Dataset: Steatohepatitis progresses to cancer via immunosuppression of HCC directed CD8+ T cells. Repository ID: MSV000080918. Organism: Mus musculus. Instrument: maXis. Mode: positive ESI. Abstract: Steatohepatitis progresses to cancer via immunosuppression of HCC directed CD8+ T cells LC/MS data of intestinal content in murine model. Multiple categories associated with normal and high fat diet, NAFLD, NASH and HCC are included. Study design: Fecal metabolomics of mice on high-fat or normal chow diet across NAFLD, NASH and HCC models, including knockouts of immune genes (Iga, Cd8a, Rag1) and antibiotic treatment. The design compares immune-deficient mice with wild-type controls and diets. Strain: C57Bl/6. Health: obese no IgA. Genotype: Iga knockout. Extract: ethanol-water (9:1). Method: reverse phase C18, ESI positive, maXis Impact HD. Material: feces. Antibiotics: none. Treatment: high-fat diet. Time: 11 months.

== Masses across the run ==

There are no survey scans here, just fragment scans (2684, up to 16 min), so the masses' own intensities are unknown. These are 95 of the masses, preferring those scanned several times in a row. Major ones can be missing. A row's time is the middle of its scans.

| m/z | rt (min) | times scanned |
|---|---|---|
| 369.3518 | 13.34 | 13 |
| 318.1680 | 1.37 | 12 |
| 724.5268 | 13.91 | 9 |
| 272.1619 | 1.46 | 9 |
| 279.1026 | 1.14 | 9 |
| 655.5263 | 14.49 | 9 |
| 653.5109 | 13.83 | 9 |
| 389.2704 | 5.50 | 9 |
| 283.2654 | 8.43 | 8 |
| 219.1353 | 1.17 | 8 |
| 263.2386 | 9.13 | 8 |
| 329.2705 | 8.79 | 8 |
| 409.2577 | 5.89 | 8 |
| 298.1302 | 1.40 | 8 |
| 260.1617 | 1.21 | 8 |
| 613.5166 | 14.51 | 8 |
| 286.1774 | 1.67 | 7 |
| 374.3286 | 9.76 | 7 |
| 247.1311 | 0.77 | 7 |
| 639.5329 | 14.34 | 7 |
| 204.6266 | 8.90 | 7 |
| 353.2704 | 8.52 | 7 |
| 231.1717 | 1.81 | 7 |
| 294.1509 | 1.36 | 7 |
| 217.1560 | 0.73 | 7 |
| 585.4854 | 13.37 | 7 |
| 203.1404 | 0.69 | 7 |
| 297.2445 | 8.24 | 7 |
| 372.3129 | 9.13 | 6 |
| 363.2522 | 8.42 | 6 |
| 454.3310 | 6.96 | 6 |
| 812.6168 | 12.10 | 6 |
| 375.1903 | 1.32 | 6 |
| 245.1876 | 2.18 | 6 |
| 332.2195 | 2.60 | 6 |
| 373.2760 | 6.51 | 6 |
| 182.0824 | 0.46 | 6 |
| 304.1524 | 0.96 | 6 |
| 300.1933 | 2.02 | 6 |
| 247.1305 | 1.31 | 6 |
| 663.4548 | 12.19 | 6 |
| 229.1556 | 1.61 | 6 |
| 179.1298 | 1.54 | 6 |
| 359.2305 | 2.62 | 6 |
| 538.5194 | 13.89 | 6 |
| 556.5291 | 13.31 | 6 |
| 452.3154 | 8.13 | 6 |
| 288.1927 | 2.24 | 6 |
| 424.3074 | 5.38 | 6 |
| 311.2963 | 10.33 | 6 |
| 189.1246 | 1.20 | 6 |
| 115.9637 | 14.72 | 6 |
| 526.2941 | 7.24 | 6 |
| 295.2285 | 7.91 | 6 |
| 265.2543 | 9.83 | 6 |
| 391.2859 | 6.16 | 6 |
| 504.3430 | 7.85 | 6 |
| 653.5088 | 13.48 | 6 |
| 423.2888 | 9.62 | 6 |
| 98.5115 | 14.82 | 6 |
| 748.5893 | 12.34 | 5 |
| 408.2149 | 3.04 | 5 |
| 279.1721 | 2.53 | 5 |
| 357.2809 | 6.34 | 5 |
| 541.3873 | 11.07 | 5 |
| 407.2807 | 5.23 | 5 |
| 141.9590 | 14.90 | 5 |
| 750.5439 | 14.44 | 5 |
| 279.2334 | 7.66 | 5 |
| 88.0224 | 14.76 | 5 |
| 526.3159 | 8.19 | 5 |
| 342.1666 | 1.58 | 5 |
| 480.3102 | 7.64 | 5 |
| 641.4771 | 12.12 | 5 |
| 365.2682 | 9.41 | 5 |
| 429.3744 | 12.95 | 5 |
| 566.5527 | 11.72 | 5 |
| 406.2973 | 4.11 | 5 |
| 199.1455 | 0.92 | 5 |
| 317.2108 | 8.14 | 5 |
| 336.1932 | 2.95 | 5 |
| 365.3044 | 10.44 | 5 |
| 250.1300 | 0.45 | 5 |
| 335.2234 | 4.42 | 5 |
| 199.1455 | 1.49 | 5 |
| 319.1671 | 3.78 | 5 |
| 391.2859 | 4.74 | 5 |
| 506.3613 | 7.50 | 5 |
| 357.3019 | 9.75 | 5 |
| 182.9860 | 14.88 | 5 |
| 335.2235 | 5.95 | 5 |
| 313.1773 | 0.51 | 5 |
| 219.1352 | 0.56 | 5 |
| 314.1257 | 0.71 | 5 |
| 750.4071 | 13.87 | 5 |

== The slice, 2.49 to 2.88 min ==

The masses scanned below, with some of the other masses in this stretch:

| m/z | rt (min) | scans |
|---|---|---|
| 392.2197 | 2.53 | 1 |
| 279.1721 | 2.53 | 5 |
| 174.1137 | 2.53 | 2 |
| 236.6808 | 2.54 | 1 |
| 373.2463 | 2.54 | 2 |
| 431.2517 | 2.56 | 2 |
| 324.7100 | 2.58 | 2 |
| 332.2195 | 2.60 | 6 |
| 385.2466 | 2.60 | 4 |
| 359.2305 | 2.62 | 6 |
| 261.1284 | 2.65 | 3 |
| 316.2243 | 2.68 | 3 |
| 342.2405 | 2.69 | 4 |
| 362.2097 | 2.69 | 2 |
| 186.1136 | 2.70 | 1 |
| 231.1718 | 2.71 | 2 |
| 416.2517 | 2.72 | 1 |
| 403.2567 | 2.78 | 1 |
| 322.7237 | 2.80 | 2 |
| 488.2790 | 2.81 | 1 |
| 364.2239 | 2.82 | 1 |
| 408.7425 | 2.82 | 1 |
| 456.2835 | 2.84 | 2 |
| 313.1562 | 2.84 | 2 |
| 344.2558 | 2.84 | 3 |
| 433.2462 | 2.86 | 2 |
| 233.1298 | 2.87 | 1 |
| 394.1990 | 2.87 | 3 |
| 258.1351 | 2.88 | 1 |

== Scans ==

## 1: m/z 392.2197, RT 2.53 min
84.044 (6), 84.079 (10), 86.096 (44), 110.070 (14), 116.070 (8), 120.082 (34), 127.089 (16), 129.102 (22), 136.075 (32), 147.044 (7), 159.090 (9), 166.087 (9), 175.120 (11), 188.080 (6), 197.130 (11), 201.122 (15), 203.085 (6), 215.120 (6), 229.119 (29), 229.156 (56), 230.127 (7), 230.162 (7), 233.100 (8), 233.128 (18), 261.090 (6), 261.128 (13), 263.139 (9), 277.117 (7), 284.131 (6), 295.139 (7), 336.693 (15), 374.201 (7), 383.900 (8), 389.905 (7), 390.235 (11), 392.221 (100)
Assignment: Low-mass fragments fit 120.082 C8H10N+, 86.096 C5H12N+, 84.044 C4H6NO+. Possible markers: 120.082 (phenylalanine immonium), 86.096 (leucine or isoleucine immonium).

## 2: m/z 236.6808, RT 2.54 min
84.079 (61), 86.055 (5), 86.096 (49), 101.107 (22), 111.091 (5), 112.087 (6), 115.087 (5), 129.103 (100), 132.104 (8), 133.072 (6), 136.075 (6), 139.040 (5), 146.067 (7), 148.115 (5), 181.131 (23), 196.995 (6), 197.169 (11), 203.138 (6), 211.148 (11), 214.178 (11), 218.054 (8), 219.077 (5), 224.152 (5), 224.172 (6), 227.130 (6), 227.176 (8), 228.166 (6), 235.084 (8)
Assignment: Unassigned.

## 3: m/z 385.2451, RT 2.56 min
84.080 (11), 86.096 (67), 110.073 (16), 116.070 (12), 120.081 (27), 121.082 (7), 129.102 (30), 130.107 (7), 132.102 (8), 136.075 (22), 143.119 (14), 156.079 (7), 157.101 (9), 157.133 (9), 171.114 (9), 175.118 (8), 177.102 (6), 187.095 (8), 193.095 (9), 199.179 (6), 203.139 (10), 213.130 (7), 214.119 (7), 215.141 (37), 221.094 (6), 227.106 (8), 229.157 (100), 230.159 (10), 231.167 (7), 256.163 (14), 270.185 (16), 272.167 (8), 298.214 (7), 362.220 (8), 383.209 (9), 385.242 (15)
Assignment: Ion C18H33N4O5+, likely [M+H]+ of C18H32N4O5; structure open. Estimated probability 0.89.
Peak assignments: 84.080: C5H10N+; 86.096: C5H12N+; 116.070: C5H10NO2+; 120.081: C8H10N+; 129.102: C6H13N2O+; 132.102: C6H14NO2+; 136.075: C8H10NO+; 143.119: C7H15N2O+; 157.101: C12H13+; 157.133: C8H17N2O+; 177.102: C10H13N2O+; 203.139: C9H19N2O3+; 214.119: C9H16N3O3+; 227.106: C15H15O2+; 270.185: C16H22N4+•; 385.242: C18H33N4O5+ precursor

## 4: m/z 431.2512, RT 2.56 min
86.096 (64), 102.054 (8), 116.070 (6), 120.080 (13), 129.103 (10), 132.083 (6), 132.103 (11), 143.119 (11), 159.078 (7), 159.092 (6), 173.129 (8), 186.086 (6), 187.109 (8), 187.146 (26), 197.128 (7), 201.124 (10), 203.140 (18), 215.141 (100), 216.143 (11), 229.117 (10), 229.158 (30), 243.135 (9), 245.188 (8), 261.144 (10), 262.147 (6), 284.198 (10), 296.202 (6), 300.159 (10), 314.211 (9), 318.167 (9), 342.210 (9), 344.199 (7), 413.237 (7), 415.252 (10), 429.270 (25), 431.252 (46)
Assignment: Tentative composition C19H35N4O7+. Estimated probability 0.77.
Peak assignments: 86.096: C5H12N+; 116.070: C5H10NO2+; 120.080: C8H10N+; 129.103: C6H13N2O+; 143.119: C7H15N2O+; 159.092: C10H11N2+; 173.129: C8H17N2O2+; 186.086: C7H12N3O3+; 197.128: C10H17N2O2+; 201.124: C9H17N2O3+; 203.140: C9H19N2O3+; 215.141: C13H17N3+•; 229.117: C10H17N2O4+; 243.135: C11H19N2O4+; 261.144: C11H21N2O5+; 284.198: C14H26N3O3+; 300.159: C18H22NO3+; 318.167: C13H24N3O6+; 431.252: C19H35N4O7+ precursor

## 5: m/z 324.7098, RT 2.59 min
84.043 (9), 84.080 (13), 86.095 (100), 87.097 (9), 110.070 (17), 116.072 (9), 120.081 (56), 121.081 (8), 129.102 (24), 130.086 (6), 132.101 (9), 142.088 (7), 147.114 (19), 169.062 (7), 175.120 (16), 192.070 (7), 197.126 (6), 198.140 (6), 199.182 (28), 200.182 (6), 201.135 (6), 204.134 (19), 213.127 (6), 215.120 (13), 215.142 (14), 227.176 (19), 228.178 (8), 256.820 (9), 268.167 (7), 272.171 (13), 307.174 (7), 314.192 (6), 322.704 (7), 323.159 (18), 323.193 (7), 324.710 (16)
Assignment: Low-mass fragments fit 120.081 C8H10N+, 110.070 C5H8N3+. Possible markers: 120.081 (phenylalanine immonium), 110.070 (histidine immonium).

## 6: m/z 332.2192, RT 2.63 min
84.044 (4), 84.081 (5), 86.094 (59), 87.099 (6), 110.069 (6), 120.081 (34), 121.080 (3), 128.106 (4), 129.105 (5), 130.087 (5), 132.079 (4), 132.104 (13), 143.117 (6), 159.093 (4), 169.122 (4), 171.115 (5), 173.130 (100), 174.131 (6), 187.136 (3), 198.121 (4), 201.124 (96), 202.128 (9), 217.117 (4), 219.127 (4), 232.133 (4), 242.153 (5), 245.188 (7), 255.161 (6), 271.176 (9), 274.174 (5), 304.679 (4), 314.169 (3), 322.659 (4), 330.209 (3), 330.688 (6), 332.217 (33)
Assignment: Ion formula C15H30N3O5+; adduct and structure open. This scan alone may not settle the call.

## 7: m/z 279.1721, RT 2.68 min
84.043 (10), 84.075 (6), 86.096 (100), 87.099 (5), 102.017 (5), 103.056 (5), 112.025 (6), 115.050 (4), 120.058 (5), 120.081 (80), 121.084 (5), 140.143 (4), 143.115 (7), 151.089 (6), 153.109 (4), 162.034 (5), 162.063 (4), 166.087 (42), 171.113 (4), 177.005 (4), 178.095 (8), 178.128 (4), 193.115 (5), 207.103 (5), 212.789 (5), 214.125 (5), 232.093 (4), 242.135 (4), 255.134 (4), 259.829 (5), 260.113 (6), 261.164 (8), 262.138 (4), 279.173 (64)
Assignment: Tentative formulas, best first: C15H23N2O3+, score 0.71. If right, neutral C15H22N2O3, [M+H]+. Under C15H23N2O3+: fragment formulas: 207.103 C12H15O3+, 171.113 C8H15N2O2+, 166.087 C9H12NO2+, 120.081 C8H10N+, 115.050 C4H7N2O2+, 86.096 C5H12N+. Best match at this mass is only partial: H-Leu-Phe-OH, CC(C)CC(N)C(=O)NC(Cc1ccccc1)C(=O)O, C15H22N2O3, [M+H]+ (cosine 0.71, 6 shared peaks).

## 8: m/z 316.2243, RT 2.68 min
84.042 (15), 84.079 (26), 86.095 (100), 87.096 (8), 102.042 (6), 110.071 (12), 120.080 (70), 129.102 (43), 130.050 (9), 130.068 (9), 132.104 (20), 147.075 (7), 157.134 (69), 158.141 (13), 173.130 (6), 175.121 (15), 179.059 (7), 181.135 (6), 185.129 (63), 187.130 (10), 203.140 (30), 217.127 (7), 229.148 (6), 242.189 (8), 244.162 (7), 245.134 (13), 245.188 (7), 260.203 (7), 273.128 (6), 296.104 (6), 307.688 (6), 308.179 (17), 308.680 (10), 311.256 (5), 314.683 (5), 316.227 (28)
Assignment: Ion C15H30N3O4+, likely [M+H]+ of C15H29N3O4; structure open. Estimated probability 0.94.
Peak assignments: 110.071: C5H8N3+; 120.080: C8H10N+; 129.102: C6H13N2O+; 130.050: C5H8NO3+; 157.134: C8H17N2O+; 185.129: C9H17N2O2+; 203.140: C9H19N2O3+; 316.227: C15H30N3O4+ precursor

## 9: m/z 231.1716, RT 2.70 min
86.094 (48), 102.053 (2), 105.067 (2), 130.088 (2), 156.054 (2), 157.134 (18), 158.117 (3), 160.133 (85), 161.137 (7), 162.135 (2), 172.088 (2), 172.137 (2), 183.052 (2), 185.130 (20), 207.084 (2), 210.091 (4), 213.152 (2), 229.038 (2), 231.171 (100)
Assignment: Ion C11H23N2O3+, likely [M+H]+ of C11H22N2O3; structure open. This scan alone may not settle the call. Estimated probability 0.85.
Peak assignments: 157.134: C8H17N2O+; 160.133: C8H18NO2+; 185.130: C9H17N2O2+; 231.171: C11H23N2O3+ precursor
Chance of each structure for C11H22N2O3 [M+H]+: ethyl 2-[[(2S)-2-aminopropanoyl]amino]-3-methylpentanoate, CCOC(=O)C(NC(=O)C(C)N)C(C)CC (0.11); none of these (0.89)

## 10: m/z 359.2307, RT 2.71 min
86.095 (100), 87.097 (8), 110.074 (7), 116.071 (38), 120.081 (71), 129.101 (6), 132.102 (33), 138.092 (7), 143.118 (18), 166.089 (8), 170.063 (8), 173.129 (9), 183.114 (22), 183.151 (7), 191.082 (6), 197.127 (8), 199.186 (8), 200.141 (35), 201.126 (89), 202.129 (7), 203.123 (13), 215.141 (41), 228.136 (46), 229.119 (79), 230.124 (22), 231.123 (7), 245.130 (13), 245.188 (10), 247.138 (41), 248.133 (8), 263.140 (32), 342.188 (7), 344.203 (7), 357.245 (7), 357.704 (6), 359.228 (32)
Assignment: Ion C16H31N4O5+, likely [M+H]+ of C16H30N4O5; structure open. This scan alone may not settle the call. Estimated probability 0.90.
Peak assignments: 116.071: C5H10NO2+; 120.081: C8H10N+; 132.102: C6H14NO2+; 138.092: C8H12NO+; 143.118: C7H15N2O+; 173.129: C8H17N2O2+; 191.082: C10H11N2O2+; 215.141: C13H17N3+•; 229.119: C10H17N2O4+; 263.140: C14H19N2O3+; 359.228: C16H31N4O5+ precursor

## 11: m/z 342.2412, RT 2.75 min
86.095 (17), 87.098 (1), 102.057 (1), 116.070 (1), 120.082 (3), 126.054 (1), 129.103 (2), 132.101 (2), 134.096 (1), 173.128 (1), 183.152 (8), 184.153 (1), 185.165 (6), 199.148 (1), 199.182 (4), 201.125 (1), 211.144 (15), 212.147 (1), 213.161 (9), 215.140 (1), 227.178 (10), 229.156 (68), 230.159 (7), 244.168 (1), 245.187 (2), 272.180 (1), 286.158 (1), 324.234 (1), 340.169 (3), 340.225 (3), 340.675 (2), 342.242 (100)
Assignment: Tentative formulas, best first: C17H32N3O4+, score 0.19. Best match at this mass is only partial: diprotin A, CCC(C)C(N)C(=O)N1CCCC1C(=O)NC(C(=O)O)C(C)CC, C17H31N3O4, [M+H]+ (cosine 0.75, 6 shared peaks).

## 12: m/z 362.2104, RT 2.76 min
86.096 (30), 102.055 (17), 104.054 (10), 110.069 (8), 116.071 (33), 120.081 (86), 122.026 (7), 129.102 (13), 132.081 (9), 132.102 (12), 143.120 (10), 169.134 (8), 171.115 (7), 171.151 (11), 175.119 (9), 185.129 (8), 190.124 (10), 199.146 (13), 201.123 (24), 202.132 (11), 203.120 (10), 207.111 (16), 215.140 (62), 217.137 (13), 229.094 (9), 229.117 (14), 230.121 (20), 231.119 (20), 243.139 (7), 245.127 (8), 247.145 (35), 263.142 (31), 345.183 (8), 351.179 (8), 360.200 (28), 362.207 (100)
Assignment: Ion C19H28N3O4+, likely [M+H]+ of C19H27N3O4; structure open. This scan alone may not settle the call. Estimated probability 0.73.
Peak assignments: 86.096: C5H12N+; 102.055: C4H8NO2+; 116.071: C5H10NO2+; 120.081: C8H10N+; 129.102: C6H13N2O+; 132.081: C9H10N+; 132.102: C6H14NO2+; 169.134: C9H17N2O+; 185.129: C9H17N2O2+; 190.124: C12H16NO+; 201.123: C9H17N2O3+; 215.140: C10H19N2O3+; 229.117: C10H17N2O4+; 243.139: C16H19O2+; 247.145: C14H19N2O2+; 263.142: C17H17N3+•
Chance of each structure for C19H27N3O4 [M+H]+: Val-Phe-Pro, CC(C)C(N)C(=O)NC(Cc1ccccc1)C(=O)N1CCCC1C(=O)O (0.14); CCCC(N)C(=O)NC(Cc1ccccc1)C(=O)N1CCCC1C(=O)O (in silico) (0.04); Phe-Val-Pro, CC(C)C(NC(=O)C(N)Cc1ccccc1)C(=O)N1CCCC1C(=O)O (0.03); none of these (0.79)

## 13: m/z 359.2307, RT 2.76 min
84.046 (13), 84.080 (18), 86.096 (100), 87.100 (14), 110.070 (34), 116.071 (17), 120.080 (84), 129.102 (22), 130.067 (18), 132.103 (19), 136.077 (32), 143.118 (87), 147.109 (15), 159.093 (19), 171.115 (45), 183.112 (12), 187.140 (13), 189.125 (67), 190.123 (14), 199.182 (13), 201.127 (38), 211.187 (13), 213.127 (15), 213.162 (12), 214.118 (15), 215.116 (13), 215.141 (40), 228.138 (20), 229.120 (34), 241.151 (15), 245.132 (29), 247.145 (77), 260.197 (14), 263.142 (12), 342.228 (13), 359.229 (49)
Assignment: Ion C16H31N4O5+, likely [M+H]+ of C16H30N4O5; structure open. This scan alone may not settle the call. Estimated probability 0.90.
Peak assignments: 84.080: C5H10N+; 86.096: C5H12N+; 116.071: C5H10NO2+; 120.080: C8H10N+; 129.102: C6H13N2O+; 143.118: C7H15N2O+; 183.112: C9H15N2O2+; 190.123: C12H16NO+; 201.127: C14H17O+; 214.118: C9H16N3O3+; 215.141: C13H17N3+•; 228.138: C15H18NO+; 229.120: C13H15N3O+•; 241.151: C7H21N4O5+; 247.145: C14H19N2O2+; 260.197: C12H26N3O3+; 359.229: C16H31N4O5+ precursor

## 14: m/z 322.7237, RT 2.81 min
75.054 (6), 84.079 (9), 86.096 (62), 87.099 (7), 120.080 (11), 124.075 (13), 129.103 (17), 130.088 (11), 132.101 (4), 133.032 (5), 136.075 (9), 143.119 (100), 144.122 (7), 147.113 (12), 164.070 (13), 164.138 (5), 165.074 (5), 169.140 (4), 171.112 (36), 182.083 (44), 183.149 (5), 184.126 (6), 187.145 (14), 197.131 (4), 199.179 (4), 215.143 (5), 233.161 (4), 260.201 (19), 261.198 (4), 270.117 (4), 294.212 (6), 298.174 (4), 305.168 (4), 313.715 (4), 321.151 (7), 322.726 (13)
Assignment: Low-mass fragments fit 120.080 C8H10N+, 86.096 C5H12N+. Possible markers: 86.096 (leucine or isoleucine immonium).

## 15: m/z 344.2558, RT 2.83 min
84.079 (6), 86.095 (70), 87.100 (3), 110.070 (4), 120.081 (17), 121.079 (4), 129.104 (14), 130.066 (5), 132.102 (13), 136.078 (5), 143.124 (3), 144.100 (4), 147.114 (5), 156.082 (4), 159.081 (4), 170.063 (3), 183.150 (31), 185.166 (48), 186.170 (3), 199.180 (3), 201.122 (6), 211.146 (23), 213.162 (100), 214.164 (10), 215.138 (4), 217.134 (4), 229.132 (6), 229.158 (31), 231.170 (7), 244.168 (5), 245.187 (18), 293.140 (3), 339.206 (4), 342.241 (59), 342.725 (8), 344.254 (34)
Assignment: Ion formula C17H34N3O4+; adduct and structure open. This scan alone may not settle the call.

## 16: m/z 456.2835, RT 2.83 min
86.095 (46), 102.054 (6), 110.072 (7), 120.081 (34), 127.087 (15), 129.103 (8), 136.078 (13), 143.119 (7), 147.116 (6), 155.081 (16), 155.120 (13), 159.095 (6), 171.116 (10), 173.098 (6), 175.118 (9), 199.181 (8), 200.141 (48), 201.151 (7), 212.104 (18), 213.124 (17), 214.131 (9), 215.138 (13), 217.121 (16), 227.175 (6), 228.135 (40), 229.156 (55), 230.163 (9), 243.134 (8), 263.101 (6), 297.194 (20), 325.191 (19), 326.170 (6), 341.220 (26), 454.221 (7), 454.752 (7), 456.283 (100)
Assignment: Ion C21H38N5O6+, likely [M+H]+ of C21H37N5O6; structure open. Estimated probability 0.89.
Peak assignments: 102.054: C4H8NO2+; 110.072: C5H8N3+; 120.081: C8H10N+; 127.087: C6H11N2O+; 129.103: C6H13N2O+; 155.081: C7H11N2O2+; 199.181: C11H23N2O+; 201.151: C14H19N+•; 212.104: C9H14N3O3+; 213.124: C10H17N2O3+; 214.131: C8H16N5O2+; 215.138: C10H19N2O3+; 217.121: C12H15N3O+•; 227.175: C12H23N2O2+; 228.135: C10H18N3O3+; 229.156: C11H21N2O3+; 243.134: C11H19N2O4+; 297.194: C16H27NO4+•; 325.191: C20H25N2O2+; 326.170: C15H24N3O5+; 456.283: C21H38N5O6+ precursor

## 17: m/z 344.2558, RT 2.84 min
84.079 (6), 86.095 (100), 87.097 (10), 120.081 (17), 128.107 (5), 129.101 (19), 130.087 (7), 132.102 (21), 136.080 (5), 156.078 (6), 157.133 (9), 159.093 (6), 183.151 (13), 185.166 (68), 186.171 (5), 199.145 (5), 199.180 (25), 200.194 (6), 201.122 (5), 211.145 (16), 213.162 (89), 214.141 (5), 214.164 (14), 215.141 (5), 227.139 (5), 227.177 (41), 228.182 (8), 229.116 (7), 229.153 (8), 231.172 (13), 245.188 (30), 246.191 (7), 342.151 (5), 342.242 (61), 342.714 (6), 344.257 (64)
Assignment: Ion C17H34N3O4+, likely [M+H]+ of C17H33N3O4; structure open. This scan alone may not settle the call. Estimated probability 0.75.
Peak assignments: 86.095: C5H12N+; 120.081: C8H10N+; 128.107: C7H14NO+; 130.087: C6H12NO2+; 132.102: C6H14NO2+; 156.078: C6H10N3O2+; 157.133: C8H17N2O+; 185.166: C10H21N2O+; 199.145: C10H19N2O2+; 199.180: C11H23N2O+; 211.145: C11H19N2O2+; 227.139: C11H19N2O3+; 231.172: C14H21N3+•; 245.188: C15H23N3+•; 344.257: C17H34N3O4+ precursor
Chance of each structure for C17H33N3O4 [M+H]+: Ile-Val-Ile, CCC(C)C(N)C(=O)NC(C(=O)NC(C(=O)O)C(C)CC)C(C)C (0.15); Leu-Val-Ile, CCC(C)C(NC(=O)C(NC(=O)C(N)CC(C)C)C(C)C)C(=O)O (0.06); Leu-Val-Leu, CC(C)CC(N)C(=O)NC(C(=O)NC(CC(C)C)C(=O)O)C(C)C (0.04); Val-Ile-Ile, CCC(C)C(NC(=O)C(NC(=O)C(N)C(C)C)C(C)CC)C(=O)O (0.04); Ile-Val-Leu, CCC(C)C(N)C(=O)NC(C(=O)NC(CC(C)C)C(=O)O)C(C)C (0.04); none of these (0.67)

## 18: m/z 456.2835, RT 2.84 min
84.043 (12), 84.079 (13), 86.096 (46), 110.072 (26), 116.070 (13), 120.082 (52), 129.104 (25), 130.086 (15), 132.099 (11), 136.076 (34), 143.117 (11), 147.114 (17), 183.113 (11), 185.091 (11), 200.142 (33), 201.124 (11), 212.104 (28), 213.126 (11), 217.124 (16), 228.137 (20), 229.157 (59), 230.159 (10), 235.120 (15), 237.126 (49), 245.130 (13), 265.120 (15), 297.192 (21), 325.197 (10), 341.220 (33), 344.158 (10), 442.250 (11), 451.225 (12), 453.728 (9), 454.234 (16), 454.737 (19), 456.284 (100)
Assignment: Ion C21H38N5O6+, likely [M+H]+ of C21H37N5O6; structure open. This scan alone may not settle the call. Estimated probability 0.89.
Peak assignments: 86.096: C5H12N+; 110.072: C5H8N3+; 116.070: C5H10NO2+; 120.082: C8H10N+; 130.086: C6H12NO2+; 136.076: C8H10NO+; 143.117: C7H15N2O+; 183.113: C9H15N2O2+; 185.091: C6H11N5O2+•; 201.124: C9H17N2O3+; 213.126: C13H15N3+•; 229.157: C14H19N3+•; 237.126: C15H15N3+•; 297.192: C14H25N4O3+; 344.158: C13H22N5O6+; 456.284: C21H38N5O6+ precursor

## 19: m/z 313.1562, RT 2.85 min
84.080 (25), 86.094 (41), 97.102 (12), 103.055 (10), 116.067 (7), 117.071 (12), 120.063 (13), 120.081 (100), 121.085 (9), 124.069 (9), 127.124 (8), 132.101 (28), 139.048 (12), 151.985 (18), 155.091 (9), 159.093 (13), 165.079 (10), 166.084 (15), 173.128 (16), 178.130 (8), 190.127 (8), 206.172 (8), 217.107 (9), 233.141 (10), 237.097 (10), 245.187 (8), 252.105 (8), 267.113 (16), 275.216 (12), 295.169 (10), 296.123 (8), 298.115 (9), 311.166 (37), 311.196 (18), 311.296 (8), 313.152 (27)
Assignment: Tentatively Phe-Phe, NC(Cc1ccccc1)C(=O)NC(Cc1ccccc1)C(=O)O or a related isomer (C18H20N2O3, [M+H]+).

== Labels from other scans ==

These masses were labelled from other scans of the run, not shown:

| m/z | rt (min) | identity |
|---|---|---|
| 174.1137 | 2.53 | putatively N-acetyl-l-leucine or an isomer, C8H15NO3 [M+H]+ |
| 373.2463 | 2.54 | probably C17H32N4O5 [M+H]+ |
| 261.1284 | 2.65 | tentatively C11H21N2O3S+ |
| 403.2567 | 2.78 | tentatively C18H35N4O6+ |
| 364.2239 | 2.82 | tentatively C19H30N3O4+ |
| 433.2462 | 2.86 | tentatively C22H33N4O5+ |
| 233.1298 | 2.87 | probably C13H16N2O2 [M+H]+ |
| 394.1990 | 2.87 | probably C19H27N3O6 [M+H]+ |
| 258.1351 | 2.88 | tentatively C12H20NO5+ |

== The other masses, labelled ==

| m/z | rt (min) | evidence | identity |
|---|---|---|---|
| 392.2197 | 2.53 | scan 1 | unknown |
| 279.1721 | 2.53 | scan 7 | unknown |
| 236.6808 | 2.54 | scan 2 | unknown |
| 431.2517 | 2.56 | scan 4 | tentatively C19H35N4O7+ |
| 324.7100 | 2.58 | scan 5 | unknown |
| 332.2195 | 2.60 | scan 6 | probably C15H30N3O5+ |
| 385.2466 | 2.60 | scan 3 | probably C18H32N4O5 [M+H]+ |
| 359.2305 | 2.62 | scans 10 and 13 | probably C16H30N4O5 [M+H]+ |
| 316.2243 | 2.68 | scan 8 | probably C15H29N3O4 [M+H]+ |
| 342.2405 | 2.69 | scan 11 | unknown |
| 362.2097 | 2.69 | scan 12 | probably C19H27N3O4 [M+H]+ |
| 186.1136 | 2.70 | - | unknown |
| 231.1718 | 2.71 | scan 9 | probably C11H22N2O3 [M+H]+ |
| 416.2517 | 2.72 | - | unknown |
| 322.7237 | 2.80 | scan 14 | unknown |
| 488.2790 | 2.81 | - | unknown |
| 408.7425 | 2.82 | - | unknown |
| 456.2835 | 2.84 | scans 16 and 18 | probably C21H37N5O6 [M+H]+ |
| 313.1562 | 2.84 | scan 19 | tentatively Phe-Phe or an isomer, C18H20N2O3 [M+H]+ |
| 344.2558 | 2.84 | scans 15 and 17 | probably C17H33N3O4 [M+H]+ |